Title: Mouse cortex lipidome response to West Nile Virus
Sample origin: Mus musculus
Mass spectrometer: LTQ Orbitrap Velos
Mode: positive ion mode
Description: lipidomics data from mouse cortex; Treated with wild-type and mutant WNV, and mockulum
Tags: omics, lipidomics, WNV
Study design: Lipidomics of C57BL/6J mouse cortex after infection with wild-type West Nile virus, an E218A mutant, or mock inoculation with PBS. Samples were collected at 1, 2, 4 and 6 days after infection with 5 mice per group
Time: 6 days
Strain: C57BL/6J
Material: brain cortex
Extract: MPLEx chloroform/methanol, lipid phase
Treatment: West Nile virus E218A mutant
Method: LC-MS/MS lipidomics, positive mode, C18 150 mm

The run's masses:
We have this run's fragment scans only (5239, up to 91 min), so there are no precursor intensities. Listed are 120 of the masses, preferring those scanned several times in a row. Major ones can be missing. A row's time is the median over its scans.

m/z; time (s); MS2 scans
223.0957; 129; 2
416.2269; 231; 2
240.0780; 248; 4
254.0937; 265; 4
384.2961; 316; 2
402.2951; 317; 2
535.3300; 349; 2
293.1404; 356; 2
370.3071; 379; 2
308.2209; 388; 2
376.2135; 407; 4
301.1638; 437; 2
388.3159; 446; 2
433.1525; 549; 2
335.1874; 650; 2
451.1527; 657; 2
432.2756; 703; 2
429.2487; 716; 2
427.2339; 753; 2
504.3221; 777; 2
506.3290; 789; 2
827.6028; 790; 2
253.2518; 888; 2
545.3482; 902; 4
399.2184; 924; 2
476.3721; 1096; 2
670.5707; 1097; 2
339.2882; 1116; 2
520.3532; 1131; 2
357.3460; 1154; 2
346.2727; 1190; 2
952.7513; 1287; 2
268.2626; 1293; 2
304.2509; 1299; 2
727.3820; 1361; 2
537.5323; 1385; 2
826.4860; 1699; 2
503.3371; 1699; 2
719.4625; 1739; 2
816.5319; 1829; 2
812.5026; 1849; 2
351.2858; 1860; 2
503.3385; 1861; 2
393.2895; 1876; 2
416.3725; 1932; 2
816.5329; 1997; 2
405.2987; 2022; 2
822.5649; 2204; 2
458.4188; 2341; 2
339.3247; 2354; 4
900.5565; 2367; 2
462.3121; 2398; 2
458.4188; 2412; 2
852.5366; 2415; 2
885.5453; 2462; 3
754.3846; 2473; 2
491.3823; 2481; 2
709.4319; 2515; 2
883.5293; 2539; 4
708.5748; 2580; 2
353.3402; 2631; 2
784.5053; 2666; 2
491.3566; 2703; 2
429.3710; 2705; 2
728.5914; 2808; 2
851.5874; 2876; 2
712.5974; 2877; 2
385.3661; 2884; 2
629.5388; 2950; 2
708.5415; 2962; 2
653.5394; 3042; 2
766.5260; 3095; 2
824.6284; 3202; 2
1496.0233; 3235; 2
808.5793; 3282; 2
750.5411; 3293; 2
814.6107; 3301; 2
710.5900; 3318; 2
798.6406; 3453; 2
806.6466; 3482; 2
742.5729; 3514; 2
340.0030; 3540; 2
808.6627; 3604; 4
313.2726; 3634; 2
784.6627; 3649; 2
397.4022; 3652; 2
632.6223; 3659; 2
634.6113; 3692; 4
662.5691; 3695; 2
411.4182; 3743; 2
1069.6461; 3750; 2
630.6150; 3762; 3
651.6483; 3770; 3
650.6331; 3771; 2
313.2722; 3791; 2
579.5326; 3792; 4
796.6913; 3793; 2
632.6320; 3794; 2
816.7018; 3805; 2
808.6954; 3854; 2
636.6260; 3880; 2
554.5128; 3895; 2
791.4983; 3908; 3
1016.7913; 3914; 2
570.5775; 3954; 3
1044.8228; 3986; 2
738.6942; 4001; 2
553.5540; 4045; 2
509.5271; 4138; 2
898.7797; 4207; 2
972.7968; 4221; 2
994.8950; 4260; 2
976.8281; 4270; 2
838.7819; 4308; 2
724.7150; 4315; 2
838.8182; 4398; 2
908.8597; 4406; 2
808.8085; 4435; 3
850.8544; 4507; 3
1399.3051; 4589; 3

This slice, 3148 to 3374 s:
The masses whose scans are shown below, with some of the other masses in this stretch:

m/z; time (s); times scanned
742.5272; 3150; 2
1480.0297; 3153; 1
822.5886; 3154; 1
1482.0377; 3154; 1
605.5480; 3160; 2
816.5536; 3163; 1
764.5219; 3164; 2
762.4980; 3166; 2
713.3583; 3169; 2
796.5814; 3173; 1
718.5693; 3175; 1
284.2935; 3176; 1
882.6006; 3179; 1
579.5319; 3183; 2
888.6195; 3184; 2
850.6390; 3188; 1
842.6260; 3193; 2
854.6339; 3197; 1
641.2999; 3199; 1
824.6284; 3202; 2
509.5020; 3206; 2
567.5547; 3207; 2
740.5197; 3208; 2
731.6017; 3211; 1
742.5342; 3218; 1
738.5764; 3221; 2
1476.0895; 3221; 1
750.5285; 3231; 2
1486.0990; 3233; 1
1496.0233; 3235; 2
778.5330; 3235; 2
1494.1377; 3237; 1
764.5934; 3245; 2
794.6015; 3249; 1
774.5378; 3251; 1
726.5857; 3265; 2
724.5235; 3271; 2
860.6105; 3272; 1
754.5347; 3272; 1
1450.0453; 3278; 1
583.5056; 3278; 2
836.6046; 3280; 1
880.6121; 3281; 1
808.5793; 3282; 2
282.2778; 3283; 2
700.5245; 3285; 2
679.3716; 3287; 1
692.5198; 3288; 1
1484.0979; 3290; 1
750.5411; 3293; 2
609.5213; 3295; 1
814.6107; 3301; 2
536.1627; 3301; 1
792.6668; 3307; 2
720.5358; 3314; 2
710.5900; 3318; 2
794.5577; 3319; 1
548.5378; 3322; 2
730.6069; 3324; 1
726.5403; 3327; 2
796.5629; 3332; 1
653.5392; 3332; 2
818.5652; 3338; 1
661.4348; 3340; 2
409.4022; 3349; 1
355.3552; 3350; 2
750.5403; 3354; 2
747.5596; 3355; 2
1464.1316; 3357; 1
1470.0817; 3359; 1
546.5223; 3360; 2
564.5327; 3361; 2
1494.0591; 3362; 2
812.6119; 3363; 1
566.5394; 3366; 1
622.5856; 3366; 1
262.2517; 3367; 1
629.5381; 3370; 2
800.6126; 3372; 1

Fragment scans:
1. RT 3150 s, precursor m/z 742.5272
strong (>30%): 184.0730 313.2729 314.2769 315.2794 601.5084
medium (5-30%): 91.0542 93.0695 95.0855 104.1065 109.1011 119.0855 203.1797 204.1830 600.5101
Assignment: Mass differences fit C2H8NO4P to 601.5084. Small ions: 119.0855 C9H11+, 109.1011 C8H13+, 104.1065 C5H14NO+, 95.0855 C7H11+, 93.0695 C7H9+, 91.0542 C7H7+. Possible markers: 91.0542 (benzyl or tropylium).

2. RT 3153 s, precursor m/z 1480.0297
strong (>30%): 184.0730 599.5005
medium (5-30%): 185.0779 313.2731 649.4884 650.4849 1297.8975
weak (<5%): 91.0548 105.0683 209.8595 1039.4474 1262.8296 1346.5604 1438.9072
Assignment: Likely the lipid PE 36:4 (C41H74NO8P, [2M+H]+). This ion alone may not settle the call.
Peak assignments:
1262.8296 C70H122NO14P2+
313.2731 C19H37O3+
184.0730 C5H15NO4P+
91.0548 C7H7+

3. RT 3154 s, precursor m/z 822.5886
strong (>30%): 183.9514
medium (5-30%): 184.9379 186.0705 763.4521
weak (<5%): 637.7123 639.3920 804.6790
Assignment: Ion formula probably C47H83NO8P+. What was isolated is the M+2 isotope of that ion.

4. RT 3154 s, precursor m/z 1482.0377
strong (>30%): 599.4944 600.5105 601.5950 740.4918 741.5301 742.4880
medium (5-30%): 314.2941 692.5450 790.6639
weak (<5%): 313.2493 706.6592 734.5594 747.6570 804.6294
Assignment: Ion formula probably C83H151O17P2+. Some main peaks are unassigned, so the spectrum may be mixed.

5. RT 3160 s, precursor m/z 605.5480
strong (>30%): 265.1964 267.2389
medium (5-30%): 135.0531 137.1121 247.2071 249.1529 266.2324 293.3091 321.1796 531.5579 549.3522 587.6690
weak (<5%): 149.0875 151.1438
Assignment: Ion formula probably C39H73O4+.

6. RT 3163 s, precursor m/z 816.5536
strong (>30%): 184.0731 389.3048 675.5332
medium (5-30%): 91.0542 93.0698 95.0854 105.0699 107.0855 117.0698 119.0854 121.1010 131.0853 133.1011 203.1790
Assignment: Composition C47H79NO8P+; not identified further. Likely class: Glycerophospholipids.
Peak assignments:
389.3048 C25H41O3+
203.1790 C15H23+
184.0731 C5H15NO4P+
133.1011 C10H13+
131.0853 C10H11+
121.1010 C9H13+
119.0854 C9H11+
117.0698 C9H9+
107.0855 C8H11+
105.0699 C8H9+
95.0854 C7H11+
93.0698 C7H9+
91.0542 C7H7+

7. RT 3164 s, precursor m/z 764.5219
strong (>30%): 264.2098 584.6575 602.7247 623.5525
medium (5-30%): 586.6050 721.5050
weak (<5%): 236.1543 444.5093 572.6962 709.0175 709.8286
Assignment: Ion formula probably C43H75NO8P+. This scan alone may not settle the call. Some main peaks are unassigned, so the spectrum may be mixed.

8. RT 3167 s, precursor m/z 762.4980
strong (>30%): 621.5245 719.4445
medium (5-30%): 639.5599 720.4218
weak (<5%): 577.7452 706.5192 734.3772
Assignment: C41H74NNaO8P+; most likely C41H74NO8P as [M+Na]+. No structure assigned. Likely class: Glycerophospholipids. This scan alone may not settle the call.

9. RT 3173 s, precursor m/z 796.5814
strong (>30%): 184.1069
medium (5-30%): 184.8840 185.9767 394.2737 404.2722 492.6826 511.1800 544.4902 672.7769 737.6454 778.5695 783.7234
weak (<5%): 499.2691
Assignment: Ion formula probably C45H83NO8P+. This scan alone may not settle the call.

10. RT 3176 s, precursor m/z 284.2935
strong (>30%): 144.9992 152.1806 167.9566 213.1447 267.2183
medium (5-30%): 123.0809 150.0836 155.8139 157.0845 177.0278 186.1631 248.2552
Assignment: Ion formula probably C18H38NO+.

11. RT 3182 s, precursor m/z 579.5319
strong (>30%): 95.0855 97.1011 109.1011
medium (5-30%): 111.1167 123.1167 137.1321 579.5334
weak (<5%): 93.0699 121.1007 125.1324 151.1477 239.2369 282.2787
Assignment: Ion formula probably C37H71O4+.
Peak assignments:
579.5334 precursor
137.1321 C10H17+
123.1167 C9H15+
111.1167 C8H15+
109.1011 C8H13+
97.1011 C7H13+
95.0855 C7H11+

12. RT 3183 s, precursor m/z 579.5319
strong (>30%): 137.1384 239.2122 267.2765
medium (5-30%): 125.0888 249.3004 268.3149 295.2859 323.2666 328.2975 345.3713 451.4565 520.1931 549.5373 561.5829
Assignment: Composition C37H71O4+; not identified further. This scan alone may not settle the call.

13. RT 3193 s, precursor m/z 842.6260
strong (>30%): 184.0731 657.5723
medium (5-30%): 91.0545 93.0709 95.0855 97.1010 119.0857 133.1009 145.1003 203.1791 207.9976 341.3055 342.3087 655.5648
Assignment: Small ions: 133.1009 C10H13+, 119.0857 C9H11+, 97.1010 C7H13+, 95.0855 C7H11+, 91.0545 C7H7+.

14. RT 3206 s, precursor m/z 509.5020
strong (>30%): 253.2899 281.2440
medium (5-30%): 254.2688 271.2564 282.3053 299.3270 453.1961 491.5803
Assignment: Composition C32H65N2O2+; not identified further. This scan alone may not settle the call. Some main peaks are unassigned, so the spectrum may be mixed.

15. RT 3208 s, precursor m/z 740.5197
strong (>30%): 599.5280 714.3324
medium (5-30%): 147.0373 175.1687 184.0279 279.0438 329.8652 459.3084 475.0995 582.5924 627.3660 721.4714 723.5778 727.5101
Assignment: A weak lead: PE 36:4, C41H74NO8P, [M+H]+.

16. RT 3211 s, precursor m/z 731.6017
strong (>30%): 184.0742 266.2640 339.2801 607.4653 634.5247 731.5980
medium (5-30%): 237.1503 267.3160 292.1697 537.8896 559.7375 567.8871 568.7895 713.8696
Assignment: Level 3: SM 36:1;O2 | C41H83N2O6P | [M+H]+.
Peak assignments:
731.5980 precursor
237.1503 C17H19N+•
184.0742 C5H15NO4P+

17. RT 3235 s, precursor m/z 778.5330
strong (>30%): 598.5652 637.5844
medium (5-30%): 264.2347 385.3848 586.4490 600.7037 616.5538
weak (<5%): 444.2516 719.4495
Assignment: Composition C44H77NO8P+; not identified further. This scan alone may not settle the call.

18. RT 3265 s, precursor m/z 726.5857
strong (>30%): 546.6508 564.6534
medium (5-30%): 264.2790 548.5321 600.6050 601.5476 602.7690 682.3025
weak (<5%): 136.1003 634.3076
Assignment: Ion formula probably C42H80NO8+. Some main peaks are unassigned, so the spectrum may be mixed.

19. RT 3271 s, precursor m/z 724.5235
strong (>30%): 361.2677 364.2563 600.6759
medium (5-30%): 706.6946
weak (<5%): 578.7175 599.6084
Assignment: Ion formula probably C41H75NO7P+. Some main peaks are unassigned, so the spectrum may be mixed.

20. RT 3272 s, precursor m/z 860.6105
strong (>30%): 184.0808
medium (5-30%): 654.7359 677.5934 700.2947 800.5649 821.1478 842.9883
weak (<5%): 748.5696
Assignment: Ion formula probably C48H88NNaO8P+.

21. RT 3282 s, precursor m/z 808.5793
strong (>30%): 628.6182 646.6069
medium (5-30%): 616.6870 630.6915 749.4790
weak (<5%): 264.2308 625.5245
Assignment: Ion formula probably C44H84NNaO8P+.

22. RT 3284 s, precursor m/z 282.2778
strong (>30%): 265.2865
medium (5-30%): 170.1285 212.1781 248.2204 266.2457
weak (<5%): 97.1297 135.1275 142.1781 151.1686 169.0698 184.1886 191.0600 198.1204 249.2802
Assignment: Ion formula probably C18H36NO+. Some main peaks are unassigned, so the spectrum may be mixed.

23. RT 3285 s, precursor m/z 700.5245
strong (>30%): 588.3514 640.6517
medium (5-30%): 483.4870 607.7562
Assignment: Ion formula probably C39H75NO7P+.

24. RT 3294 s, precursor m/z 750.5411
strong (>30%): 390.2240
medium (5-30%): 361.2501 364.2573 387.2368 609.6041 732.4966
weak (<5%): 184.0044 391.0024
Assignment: Composition C43H77NO7P+; not identified further. This scan alone may not settle the call.

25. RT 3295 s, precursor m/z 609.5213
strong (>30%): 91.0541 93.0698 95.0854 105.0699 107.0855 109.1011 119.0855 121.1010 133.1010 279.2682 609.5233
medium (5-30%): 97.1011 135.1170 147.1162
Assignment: Formula only (level 4): C41H68O3, [M+H]+.
Peak assignments:
609.5233 precursor
279.2682 C19H35O+
147.1162 C11H15+
135.1170 C10H15+
133.1010 C10H13+
121.1010 C9H13+
119.0855 C9H11+
109.1011 C8H13+
107.0855 C8H11+
105.0699 C8H9+
97.1011 C7H13+
95.0854 C7H11+
93.0698 C7H9+
91.0541 C7H7+

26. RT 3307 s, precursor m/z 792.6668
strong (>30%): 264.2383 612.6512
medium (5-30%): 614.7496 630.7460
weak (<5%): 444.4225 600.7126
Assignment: Ion formula probably C48H90NO7+. This scan alone may not settle the call.

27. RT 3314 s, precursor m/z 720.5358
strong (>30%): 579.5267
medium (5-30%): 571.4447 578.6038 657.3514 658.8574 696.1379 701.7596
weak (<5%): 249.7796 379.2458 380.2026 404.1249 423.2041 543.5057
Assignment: Ion formula probably C40H75NNaO8+.

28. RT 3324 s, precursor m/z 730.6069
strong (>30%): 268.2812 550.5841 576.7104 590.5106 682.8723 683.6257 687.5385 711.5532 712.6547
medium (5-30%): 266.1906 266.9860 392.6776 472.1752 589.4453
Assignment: Ion formula probably C42H82NO8+. What was isolated is the M+2 isotope of that ion.

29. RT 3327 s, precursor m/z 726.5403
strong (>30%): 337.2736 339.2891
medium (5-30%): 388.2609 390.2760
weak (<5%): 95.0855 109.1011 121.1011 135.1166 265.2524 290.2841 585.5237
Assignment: Composition C41H77NO7P+; not identified further.
Peak assignments:
585.5237 C39H69O3+ loss of C2H8NO4P
390.2760 C20H41NO4P+
388.2609 C20H39NO4P+
339.2891 C21H39O3+
337.2736 C21H37O3+
95.0855 C7H11+

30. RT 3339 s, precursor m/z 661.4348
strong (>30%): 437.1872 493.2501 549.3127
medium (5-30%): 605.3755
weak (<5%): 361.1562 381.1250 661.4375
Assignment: Mass differences fit C4H8 to 605.3755. Ranked ion formulas (unconfirmed): C42H62O4P+ 0.55; C44H57N2O3+ 0.19. The first would be C42H61O4P as [M+H]+. If C42H62O4P+: fragments: 605.3755 C38H54O4P+, 549.3127 C34H46O4P+, 493.2501 C30H38O4P+, 437.1872 C26H30O4P+.

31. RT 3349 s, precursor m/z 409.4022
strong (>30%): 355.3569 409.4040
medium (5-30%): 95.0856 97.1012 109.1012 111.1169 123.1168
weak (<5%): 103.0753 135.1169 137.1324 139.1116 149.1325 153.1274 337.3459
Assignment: Best formula C27H52O2 as [M+H]+; not identified further.
Peak assignments:
409.4040 precursor
355.3569 C23H47O2+ loss of C4H6
337.3459 C23H45O+ loss of C4H8O
153.1274 C10H17O+
149.1325 C11H17+
139.1116 C9H15O+
137.1324 C10H17+
135.1169 C10H15+
123.1168 C9H15+
111.1169 C8H15+
109.1012 C8H13+
103.0753 C5H11O2+
97.1012 C7H13+
95.0856 C7H11+

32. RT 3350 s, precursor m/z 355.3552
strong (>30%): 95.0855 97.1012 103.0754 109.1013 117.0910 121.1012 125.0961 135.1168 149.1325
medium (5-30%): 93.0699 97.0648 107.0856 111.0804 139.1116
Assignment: Composition C23H47O2+; not identified further. Likely class: Fatty Acyls.
Peak assignments:
149.1325 C11H17+
139.1116 C9H15O+
135.1168 C10H15+
125.0961 C8H13O+
121.1012 C9H13+
117.0910 C6H13O2+
111.0804 C7H11O+
109.1013 C8H13+
107.0856 C8H11+
103.0754 C5H11O2+
97.1012 C7H13+
97.0648 C6H9O+
95.0855 C7H11+
93.0699 C7H9+

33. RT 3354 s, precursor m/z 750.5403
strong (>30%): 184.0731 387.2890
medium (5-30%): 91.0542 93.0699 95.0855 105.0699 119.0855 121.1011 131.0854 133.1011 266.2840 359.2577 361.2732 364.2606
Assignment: Composition C43H77NO7P+; not identified further. Likely class: Glycerophospholipids.
Peak assignments:
387.2890 C25H39O3+
364.2606 C18H39NO4P+
361.2732 C23H37O3+
359.2577 C23H35O3+
266.2840 C18H36N+
184.0731 C5H15NO4P+
133.1011 C10H13+
131.0854 C10H11+
121.1011 C9H13+
119.0855 C9H11+
105.0699 C8H9+
95.0855 C7H11+
93.0699 C7H9+
91.0542 C7H7+

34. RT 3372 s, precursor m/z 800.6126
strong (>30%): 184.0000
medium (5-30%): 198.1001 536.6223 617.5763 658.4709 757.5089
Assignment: Ion formula probably C45H87NO8P+. Likely class: Glycerophospholipids.
Peak assignments:
184.0000 C3H7NO6P+

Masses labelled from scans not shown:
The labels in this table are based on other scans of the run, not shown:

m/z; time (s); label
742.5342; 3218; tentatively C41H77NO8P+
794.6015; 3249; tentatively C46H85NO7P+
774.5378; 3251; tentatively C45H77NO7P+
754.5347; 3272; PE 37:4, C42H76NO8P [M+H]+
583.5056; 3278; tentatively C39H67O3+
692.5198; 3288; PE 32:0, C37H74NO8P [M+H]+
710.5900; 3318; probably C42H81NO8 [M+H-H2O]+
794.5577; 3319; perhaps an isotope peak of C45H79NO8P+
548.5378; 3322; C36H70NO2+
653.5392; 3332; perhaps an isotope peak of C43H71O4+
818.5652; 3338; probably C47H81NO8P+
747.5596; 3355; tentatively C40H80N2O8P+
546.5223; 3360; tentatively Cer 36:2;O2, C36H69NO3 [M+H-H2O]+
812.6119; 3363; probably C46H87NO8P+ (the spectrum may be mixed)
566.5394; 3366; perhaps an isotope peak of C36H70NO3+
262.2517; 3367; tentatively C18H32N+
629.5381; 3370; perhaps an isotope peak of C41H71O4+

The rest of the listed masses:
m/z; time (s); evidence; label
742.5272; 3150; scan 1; not assigned
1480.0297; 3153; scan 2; likely PE 36:4, C41H74NO8P [2M+H]+
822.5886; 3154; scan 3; perhaps an isotope peak of C47H83NO8P+
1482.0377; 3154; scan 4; tentatively C83H151O17P2+ (the spectrum may be mixed)
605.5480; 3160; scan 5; tentatively C39H73O4+
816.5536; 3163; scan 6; C47H79NO8P+
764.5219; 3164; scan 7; tentatively C43H75NO8P+ (the spectrum may be mixed)
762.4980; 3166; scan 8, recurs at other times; probably C41H74NO8P [M+Na]+ (perhaps background, or a peak's tail)
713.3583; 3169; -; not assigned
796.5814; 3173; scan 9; tentatively C45H83NO8P+
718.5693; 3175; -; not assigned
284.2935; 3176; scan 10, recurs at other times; tentatively C18H38NO+ (perhaps background, or a peak's tail)
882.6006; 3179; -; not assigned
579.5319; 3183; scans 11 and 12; tentatively C37H71O4+
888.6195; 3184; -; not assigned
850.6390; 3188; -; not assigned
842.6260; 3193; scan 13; not assigned
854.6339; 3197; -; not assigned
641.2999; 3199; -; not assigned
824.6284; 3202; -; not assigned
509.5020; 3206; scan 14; probably C32H65N2O2+ (the spectrum may be mixed)
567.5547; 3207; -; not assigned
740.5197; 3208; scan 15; tentatively PE 36:4, C41H74NO8P [M+H]+
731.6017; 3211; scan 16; SM 36:1;O2, C41H83N2O6P [M+H]+
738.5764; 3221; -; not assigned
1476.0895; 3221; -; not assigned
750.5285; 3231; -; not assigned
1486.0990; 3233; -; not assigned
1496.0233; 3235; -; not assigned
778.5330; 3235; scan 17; probably C44H77NO8P+
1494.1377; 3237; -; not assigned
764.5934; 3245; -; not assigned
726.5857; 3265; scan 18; tentatively C42H80NO8+ (the spectrum may be mixed)
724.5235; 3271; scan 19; tentatively C41H75NO7P+ (the spectrum may be mixed)
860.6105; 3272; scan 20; tentatively C48H88NNaO8P+
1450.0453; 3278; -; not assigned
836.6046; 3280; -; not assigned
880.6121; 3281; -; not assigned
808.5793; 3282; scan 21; tentatively C44H84NNaO8P+
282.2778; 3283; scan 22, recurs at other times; tentatively C18H36NO+ (the spectrum may be mixed) (perhaps background, or a peak's tail)
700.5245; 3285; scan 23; tentatively C39H75NO7P+
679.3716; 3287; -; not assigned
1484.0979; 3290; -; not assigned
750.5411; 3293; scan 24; probably C43H77NO7P+
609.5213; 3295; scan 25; probably C41H68O3 [M+H]+
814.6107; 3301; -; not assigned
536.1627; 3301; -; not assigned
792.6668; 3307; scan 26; tentatively C48H90NO7+
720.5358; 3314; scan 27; tentatively C40H75NNaO8+
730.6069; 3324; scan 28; perhaps an isotope peak of C42H82NO8+
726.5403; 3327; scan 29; C41H77NO7P+
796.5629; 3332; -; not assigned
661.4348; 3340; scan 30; not assigned
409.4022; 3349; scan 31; probably C27H52O2 [M+H]+
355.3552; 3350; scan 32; C23H47O2+
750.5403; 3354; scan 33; C43H77NO7P+
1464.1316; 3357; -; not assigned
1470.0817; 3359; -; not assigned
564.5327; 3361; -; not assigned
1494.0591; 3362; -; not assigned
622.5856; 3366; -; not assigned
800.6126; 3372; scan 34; tentatively C45H87NO8P+